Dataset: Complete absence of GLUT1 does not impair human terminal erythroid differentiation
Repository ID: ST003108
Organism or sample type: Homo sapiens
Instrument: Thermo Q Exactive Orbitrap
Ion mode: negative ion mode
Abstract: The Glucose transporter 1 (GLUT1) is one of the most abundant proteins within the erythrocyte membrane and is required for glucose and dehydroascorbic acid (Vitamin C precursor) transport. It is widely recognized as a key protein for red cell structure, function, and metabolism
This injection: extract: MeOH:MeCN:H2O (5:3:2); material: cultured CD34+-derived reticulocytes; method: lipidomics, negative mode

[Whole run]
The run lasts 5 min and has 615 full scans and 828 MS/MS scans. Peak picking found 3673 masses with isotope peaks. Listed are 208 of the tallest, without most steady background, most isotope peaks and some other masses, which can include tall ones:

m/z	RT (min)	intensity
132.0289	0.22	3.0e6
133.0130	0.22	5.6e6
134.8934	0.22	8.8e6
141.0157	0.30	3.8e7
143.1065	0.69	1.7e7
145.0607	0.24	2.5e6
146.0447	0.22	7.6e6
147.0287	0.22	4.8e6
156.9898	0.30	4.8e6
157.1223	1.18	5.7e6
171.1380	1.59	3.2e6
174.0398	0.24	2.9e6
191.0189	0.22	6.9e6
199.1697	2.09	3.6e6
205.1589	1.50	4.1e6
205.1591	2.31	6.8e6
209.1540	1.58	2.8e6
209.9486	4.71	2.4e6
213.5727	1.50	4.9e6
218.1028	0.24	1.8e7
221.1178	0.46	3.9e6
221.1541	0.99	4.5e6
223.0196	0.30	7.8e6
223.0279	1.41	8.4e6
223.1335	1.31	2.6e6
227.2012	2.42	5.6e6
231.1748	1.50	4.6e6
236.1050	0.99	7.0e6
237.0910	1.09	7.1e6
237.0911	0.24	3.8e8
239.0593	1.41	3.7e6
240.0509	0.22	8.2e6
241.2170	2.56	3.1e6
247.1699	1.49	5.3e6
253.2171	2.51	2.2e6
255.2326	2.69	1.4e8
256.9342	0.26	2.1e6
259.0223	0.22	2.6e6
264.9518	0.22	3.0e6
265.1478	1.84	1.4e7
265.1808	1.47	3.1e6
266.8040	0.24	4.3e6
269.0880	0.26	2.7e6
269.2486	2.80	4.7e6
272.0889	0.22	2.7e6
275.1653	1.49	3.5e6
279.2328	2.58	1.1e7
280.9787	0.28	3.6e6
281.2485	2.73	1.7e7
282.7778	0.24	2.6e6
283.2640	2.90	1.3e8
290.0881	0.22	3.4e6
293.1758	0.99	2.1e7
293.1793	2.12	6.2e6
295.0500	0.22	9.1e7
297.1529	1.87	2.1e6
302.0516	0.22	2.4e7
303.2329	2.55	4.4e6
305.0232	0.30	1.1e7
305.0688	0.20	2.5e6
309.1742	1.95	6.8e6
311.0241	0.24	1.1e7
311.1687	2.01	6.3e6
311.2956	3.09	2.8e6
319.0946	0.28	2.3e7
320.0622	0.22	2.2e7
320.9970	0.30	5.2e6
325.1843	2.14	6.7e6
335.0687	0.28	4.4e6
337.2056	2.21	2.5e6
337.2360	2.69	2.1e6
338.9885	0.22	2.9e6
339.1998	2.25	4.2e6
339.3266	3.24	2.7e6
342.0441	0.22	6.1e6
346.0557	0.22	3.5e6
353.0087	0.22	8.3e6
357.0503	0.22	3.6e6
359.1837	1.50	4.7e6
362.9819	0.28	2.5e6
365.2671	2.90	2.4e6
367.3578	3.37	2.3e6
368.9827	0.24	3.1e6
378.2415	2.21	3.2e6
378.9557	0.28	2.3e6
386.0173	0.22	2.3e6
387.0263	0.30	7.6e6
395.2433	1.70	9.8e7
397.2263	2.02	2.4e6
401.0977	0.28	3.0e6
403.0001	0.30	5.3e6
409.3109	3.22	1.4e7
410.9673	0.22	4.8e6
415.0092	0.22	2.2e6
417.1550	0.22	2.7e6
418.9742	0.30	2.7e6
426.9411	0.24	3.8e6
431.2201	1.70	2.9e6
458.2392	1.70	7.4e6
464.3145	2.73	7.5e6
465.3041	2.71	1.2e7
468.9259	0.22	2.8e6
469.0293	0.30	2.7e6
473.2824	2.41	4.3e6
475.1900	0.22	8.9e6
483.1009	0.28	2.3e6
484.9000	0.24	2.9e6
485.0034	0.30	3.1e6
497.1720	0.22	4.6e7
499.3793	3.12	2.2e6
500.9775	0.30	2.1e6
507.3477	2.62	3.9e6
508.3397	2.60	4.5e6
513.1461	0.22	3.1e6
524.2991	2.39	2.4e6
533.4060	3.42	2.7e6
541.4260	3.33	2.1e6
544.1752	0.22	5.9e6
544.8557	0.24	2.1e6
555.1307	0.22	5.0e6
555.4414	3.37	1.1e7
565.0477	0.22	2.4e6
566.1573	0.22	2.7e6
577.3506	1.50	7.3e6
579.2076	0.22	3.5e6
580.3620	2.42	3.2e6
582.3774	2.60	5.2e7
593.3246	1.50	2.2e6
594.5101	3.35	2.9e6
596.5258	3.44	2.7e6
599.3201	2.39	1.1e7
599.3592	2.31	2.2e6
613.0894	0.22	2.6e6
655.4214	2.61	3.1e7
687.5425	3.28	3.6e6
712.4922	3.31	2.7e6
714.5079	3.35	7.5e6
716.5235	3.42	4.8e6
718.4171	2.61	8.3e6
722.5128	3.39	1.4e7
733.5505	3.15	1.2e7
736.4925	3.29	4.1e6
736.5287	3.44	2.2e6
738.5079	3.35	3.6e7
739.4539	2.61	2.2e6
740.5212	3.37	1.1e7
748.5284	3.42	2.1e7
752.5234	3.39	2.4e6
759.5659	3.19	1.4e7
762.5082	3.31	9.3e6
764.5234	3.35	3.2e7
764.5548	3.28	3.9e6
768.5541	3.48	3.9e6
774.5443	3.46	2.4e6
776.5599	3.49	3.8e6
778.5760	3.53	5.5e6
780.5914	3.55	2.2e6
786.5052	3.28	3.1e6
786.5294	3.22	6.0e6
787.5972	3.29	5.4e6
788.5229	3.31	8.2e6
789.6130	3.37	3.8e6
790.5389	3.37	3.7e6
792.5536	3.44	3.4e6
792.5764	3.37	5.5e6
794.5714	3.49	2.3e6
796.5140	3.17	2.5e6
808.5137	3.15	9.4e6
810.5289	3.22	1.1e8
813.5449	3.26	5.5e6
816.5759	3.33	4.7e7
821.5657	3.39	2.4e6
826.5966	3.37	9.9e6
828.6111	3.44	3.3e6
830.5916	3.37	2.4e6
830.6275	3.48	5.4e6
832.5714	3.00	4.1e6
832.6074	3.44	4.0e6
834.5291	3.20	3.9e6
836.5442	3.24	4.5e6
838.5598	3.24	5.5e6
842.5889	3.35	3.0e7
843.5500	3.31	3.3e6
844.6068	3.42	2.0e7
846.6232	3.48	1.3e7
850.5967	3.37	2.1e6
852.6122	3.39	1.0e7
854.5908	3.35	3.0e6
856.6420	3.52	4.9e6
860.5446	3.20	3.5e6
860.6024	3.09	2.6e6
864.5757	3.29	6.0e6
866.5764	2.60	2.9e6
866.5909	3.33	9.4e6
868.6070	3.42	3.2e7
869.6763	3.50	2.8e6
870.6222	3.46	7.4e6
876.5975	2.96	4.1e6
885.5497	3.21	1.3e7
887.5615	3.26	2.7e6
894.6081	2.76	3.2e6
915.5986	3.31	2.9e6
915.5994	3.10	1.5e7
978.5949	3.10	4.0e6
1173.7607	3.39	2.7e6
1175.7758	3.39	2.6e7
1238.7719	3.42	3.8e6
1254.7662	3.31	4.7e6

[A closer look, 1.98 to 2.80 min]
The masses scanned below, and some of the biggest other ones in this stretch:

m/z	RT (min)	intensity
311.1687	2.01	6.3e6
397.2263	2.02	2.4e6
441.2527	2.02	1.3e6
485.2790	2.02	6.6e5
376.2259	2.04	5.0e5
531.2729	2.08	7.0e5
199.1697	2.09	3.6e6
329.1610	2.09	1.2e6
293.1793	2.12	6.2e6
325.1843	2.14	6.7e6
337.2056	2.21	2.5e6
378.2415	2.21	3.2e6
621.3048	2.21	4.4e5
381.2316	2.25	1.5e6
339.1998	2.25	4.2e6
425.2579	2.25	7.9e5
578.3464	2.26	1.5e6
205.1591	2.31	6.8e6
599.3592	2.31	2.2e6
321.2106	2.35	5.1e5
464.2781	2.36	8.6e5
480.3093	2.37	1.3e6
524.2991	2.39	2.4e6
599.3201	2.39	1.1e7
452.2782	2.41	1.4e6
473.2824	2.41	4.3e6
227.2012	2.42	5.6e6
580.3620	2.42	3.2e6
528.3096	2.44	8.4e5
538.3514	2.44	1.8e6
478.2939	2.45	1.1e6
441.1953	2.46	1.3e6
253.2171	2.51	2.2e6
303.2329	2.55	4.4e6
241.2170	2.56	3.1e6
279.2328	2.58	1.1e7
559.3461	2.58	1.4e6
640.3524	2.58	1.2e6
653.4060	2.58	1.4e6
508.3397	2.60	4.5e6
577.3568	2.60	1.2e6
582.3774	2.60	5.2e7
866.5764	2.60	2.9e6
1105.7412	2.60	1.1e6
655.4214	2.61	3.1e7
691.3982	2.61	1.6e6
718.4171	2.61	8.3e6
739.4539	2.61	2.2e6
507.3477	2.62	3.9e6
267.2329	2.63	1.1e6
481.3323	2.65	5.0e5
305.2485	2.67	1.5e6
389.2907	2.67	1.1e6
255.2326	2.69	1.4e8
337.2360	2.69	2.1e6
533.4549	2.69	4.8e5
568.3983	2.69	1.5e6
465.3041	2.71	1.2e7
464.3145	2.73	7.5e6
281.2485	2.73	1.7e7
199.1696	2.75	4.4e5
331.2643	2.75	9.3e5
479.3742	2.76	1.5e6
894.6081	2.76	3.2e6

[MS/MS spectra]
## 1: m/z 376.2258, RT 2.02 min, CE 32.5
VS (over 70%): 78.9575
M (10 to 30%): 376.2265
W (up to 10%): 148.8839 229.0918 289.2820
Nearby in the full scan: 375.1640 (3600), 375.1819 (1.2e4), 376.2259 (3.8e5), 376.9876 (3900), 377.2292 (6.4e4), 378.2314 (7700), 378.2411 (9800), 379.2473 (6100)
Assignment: Best ion formula, uncertain: C18H35NO5P-. This scan alone may not settle the call. Much of the strong signal is not assigned to this ion.

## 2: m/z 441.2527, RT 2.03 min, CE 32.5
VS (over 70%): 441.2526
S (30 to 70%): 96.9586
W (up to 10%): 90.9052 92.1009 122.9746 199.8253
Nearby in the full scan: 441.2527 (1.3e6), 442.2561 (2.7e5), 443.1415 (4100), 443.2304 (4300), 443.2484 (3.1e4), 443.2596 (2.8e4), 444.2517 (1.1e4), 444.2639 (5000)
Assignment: Best ion formula, uncertain: C20H41O8S-. This scan alone may not settle the call.

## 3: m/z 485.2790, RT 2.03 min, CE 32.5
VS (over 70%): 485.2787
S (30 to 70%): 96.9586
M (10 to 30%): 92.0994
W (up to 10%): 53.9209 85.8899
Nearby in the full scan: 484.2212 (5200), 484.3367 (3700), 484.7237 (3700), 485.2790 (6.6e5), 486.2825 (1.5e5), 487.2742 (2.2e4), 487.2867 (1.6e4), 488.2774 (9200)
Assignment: Best ion formula, uncertain: C22H45O9S-.

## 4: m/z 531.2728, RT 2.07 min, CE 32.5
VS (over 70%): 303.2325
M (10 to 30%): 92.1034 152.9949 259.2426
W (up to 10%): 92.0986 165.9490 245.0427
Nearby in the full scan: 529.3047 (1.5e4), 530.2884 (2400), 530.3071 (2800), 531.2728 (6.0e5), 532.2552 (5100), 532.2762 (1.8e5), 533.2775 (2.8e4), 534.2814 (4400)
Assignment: Level 3: LPG 20:4 | C26H45O9P | [M-H]-.
Fragment ions: m/z 152.9949 C3H6O5P-; m/z 245.0427 C6H14O8P-; m/z 259.2426 C19H31-; m/z 303.2325 C20H31O2-

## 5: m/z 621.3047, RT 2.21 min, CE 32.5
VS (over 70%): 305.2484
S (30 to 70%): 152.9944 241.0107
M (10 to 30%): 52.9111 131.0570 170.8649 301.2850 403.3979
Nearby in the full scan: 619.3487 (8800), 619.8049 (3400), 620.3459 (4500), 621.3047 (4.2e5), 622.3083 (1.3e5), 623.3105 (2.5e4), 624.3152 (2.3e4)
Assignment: Level 3: LPI 20:3 | C29H51O12P | [M-H]-.
Fragment ions: m/z 241.0107 C6H10O8P-; m/z 305.2484 C20H33O2-

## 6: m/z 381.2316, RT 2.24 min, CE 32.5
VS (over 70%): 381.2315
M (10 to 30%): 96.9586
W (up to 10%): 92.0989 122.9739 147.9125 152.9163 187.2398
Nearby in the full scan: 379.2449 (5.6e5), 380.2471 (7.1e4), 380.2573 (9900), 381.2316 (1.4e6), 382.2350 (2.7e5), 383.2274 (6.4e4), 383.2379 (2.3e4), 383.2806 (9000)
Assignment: Best ion formula, uncertain: C18H37O6S-. This scan alone may not settle the call.

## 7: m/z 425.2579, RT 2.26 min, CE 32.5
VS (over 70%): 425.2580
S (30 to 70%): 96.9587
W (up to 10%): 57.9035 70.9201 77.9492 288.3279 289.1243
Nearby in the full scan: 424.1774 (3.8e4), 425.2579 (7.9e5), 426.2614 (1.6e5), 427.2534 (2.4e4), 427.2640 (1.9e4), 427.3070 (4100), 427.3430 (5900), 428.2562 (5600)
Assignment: Best ion formula, uncertain: C20H41O7S-. This scan alone may not settle the call.

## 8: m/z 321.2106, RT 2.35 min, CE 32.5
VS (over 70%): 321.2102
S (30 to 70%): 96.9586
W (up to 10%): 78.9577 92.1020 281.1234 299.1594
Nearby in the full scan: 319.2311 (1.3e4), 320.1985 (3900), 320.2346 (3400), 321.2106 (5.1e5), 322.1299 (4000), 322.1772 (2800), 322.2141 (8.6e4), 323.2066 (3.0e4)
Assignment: Best ion formula, uncertain: C16H33O4S-. Another ion of the same compound would help confirm this.

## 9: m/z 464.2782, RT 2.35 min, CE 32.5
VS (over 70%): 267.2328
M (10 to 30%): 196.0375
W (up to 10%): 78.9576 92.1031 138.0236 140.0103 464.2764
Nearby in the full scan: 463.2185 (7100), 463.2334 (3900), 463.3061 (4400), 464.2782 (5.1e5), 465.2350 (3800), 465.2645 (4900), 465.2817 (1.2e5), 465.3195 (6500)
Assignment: Lipid: LPE 17:1 (C22H44NO7P, [M-H]-). The chain is known only by its carbons and double bonds.
Fragment ions: m/z 196.0375 C5H11NO5P-; m/z 267.2328 C17H31O2-; m/z 464.2764 C22H43NO7P- (precursor)

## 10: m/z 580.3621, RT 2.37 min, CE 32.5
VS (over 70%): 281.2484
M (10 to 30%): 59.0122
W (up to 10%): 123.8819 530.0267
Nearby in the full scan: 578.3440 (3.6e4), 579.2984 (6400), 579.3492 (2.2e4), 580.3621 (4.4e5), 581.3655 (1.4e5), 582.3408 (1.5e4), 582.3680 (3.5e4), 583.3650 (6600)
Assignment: Ion formula C28H55NO9P-; adduct and structure open.
Fragment ions: m/z 281.2484 C18H33O2-

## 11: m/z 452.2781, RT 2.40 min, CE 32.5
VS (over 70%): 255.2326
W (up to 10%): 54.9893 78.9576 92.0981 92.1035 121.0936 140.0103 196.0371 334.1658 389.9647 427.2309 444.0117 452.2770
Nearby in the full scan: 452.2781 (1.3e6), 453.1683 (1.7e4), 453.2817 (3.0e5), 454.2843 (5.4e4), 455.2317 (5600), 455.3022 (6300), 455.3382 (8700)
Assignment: Lipid: LPE 16:0 (C21H44NO7P, [M-H]-).
Fragment ions: m/z 196.0371 C5H11NO5P-; m/z 255.2326 C16H31O2-; m/z 452.2770 C21H43NO7P- (precursor)

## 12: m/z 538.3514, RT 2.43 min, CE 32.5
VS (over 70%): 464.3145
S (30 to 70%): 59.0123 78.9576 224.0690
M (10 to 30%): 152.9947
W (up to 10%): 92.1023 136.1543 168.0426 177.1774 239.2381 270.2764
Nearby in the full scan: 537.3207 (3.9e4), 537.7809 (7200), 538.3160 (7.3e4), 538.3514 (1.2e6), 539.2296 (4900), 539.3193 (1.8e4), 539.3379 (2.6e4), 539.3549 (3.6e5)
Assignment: A weak lead: LPC O-16:1, C24H50NO6P, [M+CH3COO]-.
Fragment ions: m/z 152.9947 C3H6O5P-; m/z 168.0426 C4H11NO4P-; m/z 224.0690 C7H15NO5P-; m/z 464.3145 C23H47NO6P- (loss of C3H6O2)

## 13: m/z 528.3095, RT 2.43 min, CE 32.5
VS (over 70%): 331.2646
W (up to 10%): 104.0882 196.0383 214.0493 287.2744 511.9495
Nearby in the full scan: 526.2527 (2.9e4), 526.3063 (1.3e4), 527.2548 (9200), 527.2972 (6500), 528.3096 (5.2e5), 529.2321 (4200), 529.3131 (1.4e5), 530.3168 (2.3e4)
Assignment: Lipid: LPE 22:4 (C27H48NO7P, [M-H]-).
Fragment ions: m/z 196.0383 C5H11NO5P-; m/z 287.2744 C21H35-

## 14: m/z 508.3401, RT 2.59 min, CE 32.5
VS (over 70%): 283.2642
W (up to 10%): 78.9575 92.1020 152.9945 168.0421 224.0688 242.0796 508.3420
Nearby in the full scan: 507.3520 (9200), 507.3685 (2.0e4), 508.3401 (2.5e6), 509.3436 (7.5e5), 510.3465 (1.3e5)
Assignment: Likely formula C25H52NO7P ([M-H]-, ion C25H51NO7P-). Class: Glycerophospholipids.
Fragment ions: m/z 224.0688 C7H15NO5P-; m/z 283.2642 C18H35O2-; m/z 508.3420 C25H51NO7P- (precursor)
Possible structures for C25H52NO7P [M-H]- (probability): CCCCCCCCCCCCCCCCCC(=O)OCC(O)COP(=O)(O)OCCN(C)C, p=47%; none of these, p=53%

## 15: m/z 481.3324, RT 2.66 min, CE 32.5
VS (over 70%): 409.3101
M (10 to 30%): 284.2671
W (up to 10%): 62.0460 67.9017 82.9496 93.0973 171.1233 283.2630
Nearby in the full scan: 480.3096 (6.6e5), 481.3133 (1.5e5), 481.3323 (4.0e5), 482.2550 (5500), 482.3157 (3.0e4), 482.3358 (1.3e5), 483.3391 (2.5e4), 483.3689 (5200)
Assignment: Best ion formula, uncertain: C31H45O4-.
Fragment ions: m/z 283.2630 C18H35O2-; m/z 409.3101 C28H41O2- (loss of C3H4O2)

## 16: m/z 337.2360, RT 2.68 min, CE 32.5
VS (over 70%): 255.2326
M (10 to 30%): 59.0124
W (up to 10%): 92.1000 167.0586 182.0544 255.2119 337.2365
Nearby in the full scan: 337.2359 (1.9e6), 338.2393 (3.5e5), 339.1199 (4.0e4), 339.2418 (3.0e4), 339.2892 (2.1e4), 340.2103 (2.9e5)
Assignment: Best ion formula, uncertain: C20H33O4-.
Fragment ions: m/z 255.2326 C16H31O2- (loss of C4H2O2); m/z 337.2365 C20H33O4- (precursor)

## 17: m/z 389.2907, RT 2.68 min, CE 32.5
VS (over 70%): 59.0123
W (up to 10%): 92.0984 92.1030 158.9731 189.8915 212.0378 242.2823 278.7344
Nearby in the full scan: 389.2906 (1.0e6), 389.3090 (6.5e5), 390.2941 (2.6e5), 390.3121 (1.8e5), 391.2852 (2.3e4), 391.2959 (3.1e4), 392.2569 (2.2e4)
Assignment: Best ion formula, uncertain: C21H41O6-. This scan alone may not settle the call. Much of the strong signal is not assigned to this ion.

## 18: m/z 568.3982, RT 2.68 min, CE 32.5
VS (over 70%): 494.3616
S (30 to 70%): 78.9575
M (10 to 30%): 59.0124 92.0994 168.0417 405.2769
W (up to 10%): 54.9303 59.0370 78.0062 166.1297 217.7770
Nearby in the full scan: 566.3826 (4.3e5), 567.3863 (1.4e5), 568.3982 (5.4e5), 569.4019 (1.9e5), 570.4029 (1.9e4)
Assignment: Likely formula C26H56NO6P ([M+CH3COO]-, ion C28H59NO8P-).
Fragment ions: m/z 168.0417 C8H8O4-•; m/z 405.2769 C21H42O5P-; m/z 494.3616 C25H53NO6P- (loss of C3H6O2)

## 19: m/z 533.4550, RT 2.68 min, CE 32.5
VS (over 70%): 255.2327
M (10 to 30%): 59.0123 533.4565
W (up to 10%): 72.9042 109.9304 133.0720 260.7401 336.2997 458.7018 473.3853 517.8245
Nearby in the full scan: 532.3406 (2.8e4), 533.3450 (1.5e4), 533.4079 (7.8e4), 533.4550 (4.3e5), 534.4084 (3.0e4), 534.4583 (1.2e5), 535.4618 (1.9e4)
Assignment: Likely formula C32H64O4 ([M+Na-2H]-, ion C32H62NaO4-). Another ion of the same compound would help confirm this.
Fragment ions: m/z 255.2327 C16H31O2-; m/z 533.4565 C32H62NaO4- (precursor)

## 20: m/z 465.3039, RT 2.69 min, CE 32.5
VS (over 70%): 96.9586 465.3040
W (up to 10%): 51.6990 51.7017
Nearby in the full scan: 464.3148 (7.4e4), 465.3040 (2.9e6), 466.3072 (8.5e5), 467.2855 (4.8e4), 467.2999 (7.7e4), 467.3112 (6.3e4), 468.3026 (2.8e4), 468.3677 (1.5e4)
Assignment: Ion formula C27H45O4S-; adduct and structure open. This scan alone may not settle the call.

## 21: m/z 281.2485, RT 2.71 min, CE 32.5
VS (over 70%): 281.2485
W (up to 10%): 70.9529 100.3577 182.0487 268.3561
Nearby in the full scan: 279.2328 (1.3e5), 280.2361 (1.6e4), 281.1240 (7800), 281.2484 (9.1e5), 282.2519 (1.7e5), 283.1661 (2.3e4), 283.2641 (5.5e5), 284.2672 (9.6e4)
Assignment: Best ion formula, uncertain: C18H33O2-. Possibly formed in the source.

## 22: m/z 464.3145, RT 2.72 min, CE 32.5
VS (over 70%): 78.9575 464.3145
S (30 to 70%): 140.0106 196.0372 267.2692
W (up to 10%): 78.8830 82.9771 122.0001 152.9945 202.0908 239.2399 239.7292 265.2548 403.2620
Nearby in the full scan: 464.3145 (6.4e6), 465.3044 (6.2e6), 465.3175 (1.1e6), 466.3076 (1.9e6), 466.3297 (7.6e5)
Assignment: Ion formula C23H47NO6P-; adduct and structure open. Class: Glycerophospholipids.
Fragment ions: m/z 122.0001 C2H5NO3P-; m/z 140.0106 C2H7NO4P-; m/z 152.9945 C3H6O5P-; m/z 196.0372 C5H11NO5P-; m/z 267.2692 C18H35O-; m/z 403.2620 C21H40O5P- (loss of C2H7NO); m/z 464.3145 C23H47NO6P- (precursor)

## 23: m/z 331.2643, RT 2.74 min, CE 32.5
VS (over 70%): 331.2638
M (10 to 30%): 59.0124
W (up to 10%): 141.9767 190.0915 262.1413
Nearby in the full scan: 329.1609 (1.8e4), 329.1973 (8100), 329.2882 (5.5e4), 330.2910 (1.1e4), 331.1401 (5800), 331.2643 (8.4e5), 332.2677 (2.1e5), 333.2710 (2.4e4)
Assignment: Best ion formula, uncertain: C22H35O2-. Possibly formed in the source.

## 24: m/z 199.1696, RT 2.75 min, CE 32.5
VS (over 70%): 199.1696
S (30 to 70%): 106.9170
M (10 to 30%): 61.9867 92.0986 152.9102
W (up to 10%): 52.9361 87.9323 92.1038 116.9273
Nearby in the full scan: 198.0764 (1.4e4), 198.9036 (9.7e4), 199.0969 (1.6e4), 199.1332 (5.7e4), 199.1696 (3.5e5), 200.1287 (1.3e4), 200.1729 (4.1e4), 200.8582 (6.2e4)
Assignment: Best ion formula, uncertain: C12H23O2-.

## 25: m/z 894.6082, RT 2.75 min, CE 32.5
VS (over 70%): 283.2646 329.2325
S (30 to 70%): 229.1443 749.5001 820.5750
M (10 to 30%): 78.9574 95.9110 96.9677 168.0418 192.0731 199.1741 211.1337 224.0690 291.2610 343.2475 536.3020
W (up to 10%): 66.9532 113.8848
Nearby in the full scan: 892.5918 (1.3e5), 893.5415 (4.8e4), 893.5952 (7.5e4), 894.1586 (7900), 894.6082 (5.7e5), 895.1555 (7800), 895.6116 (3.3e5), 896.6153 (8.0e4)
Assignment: Best ion formula, uncertain: C46H89NO13P-.

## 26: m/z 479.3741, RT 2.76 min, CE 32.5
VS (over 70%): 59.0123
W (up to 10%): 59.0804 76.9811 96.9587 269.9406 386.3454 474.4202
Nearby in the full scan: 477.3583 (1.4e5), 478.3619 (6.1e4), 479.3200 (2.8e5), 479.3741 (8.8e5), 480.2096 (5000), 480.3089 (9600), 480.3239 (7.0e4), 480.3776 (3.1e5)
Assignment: Best ion formula, uncertain: C29H51O5-. This scan alone may not settle the call. Much of the strong signal is not assigned to this ion.

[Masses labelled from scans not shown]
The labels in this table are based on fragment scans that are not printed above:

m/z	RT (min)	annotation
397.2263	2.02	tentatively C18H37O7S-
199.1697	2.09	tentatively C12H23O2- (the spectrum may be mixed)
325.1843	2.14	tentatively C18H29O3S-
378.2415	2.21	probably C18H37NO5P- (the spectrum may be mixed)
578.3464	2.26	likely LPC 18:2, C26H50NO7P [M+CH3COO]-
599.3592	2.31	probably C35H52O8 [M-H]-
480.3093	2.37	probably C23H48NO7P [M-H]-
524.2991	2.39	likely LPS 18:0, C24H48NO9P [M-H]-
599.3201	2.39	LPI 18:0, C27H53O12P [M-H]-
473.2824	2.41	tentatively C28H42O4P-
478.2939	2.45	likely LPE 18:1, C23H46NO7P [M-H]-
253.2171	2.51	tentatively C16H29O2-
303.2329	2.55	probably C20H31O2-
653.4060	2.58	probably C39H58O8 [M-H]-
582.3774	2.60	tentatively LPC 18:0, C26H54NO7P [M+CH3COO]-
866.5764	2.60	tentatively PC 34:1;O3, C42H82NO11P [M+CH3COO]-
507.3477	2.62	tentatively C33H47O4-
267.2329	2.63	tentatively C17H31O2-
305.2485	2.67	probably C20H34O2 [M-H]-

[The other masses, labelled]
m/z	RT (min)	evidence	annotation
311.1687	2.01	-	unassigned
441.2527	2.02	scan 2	tentatively C20H41O8S-
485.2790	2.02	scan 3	tentatively C22H45O9S-
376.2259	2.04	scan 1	tentatively C18H35NO5P- (the spectrum may be mixed)
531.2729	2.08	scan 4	LPG 20:4, C26H45O9P [M-H]-
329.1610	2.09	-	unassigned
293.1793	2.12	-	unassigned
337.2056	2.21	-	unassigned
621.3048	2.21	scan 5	LPI 20:3, C29H51O12P [M-H]-
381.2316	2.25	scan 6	tentatively C18H37O6S-
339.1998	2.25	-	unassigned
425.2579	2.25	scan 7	tentatively C20H41O7S-
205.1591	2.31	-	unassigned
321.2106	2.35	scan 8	tentatively C16H33O4S-
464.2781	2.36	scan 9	LPE 17:1, C22H44NO7P [M-H]-
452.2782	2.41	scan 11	LPE 16:0, C21H44NO7P [M-H]-
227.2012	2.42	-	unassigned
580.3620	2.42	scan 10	C28H55NO9P-
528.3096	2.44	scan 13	LPE 22:4, C27H48NO7P [M-H]-
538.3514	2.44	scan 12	tentatively LPC O-16:1, C24H50NO6P [M+CH3COO]-
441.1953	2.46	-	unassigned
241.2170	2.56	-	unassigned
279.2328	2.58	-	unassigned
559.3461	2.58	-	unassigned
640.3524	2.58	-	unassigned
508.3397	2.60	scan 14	probably C25H52NO7P [M-H]-
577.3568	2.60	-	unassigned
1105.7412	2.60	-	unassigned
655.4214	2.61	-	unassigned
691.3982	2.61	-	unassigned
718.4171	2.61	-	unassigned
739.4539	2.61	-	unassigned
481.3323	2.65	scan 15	tentatively C31H45O4-
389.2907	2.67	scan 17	tentatively C21H41O6- (the spectrum may be mixed)
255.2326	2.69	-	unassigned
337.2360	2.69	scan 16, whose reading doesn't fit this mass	unassigned
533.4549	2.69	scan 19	probably C32H64O4 [M+Na-2H]-
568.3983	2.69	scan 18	probably C26H56NO6P [M+CH3COO]-
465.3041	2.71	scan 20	probably C27H45O4S-
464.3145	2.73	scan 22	C23H47NO6P-
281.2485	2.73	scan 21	tentatively C18H33O2-
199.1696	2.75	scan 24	tentatively C12H23O2-
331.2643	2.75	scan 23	tentatively C22H35O2-
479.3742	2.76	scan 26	tentatively C29H51O5- (the spectrum may be mixed)
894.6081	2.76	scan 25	tentatively C46H89NO13P-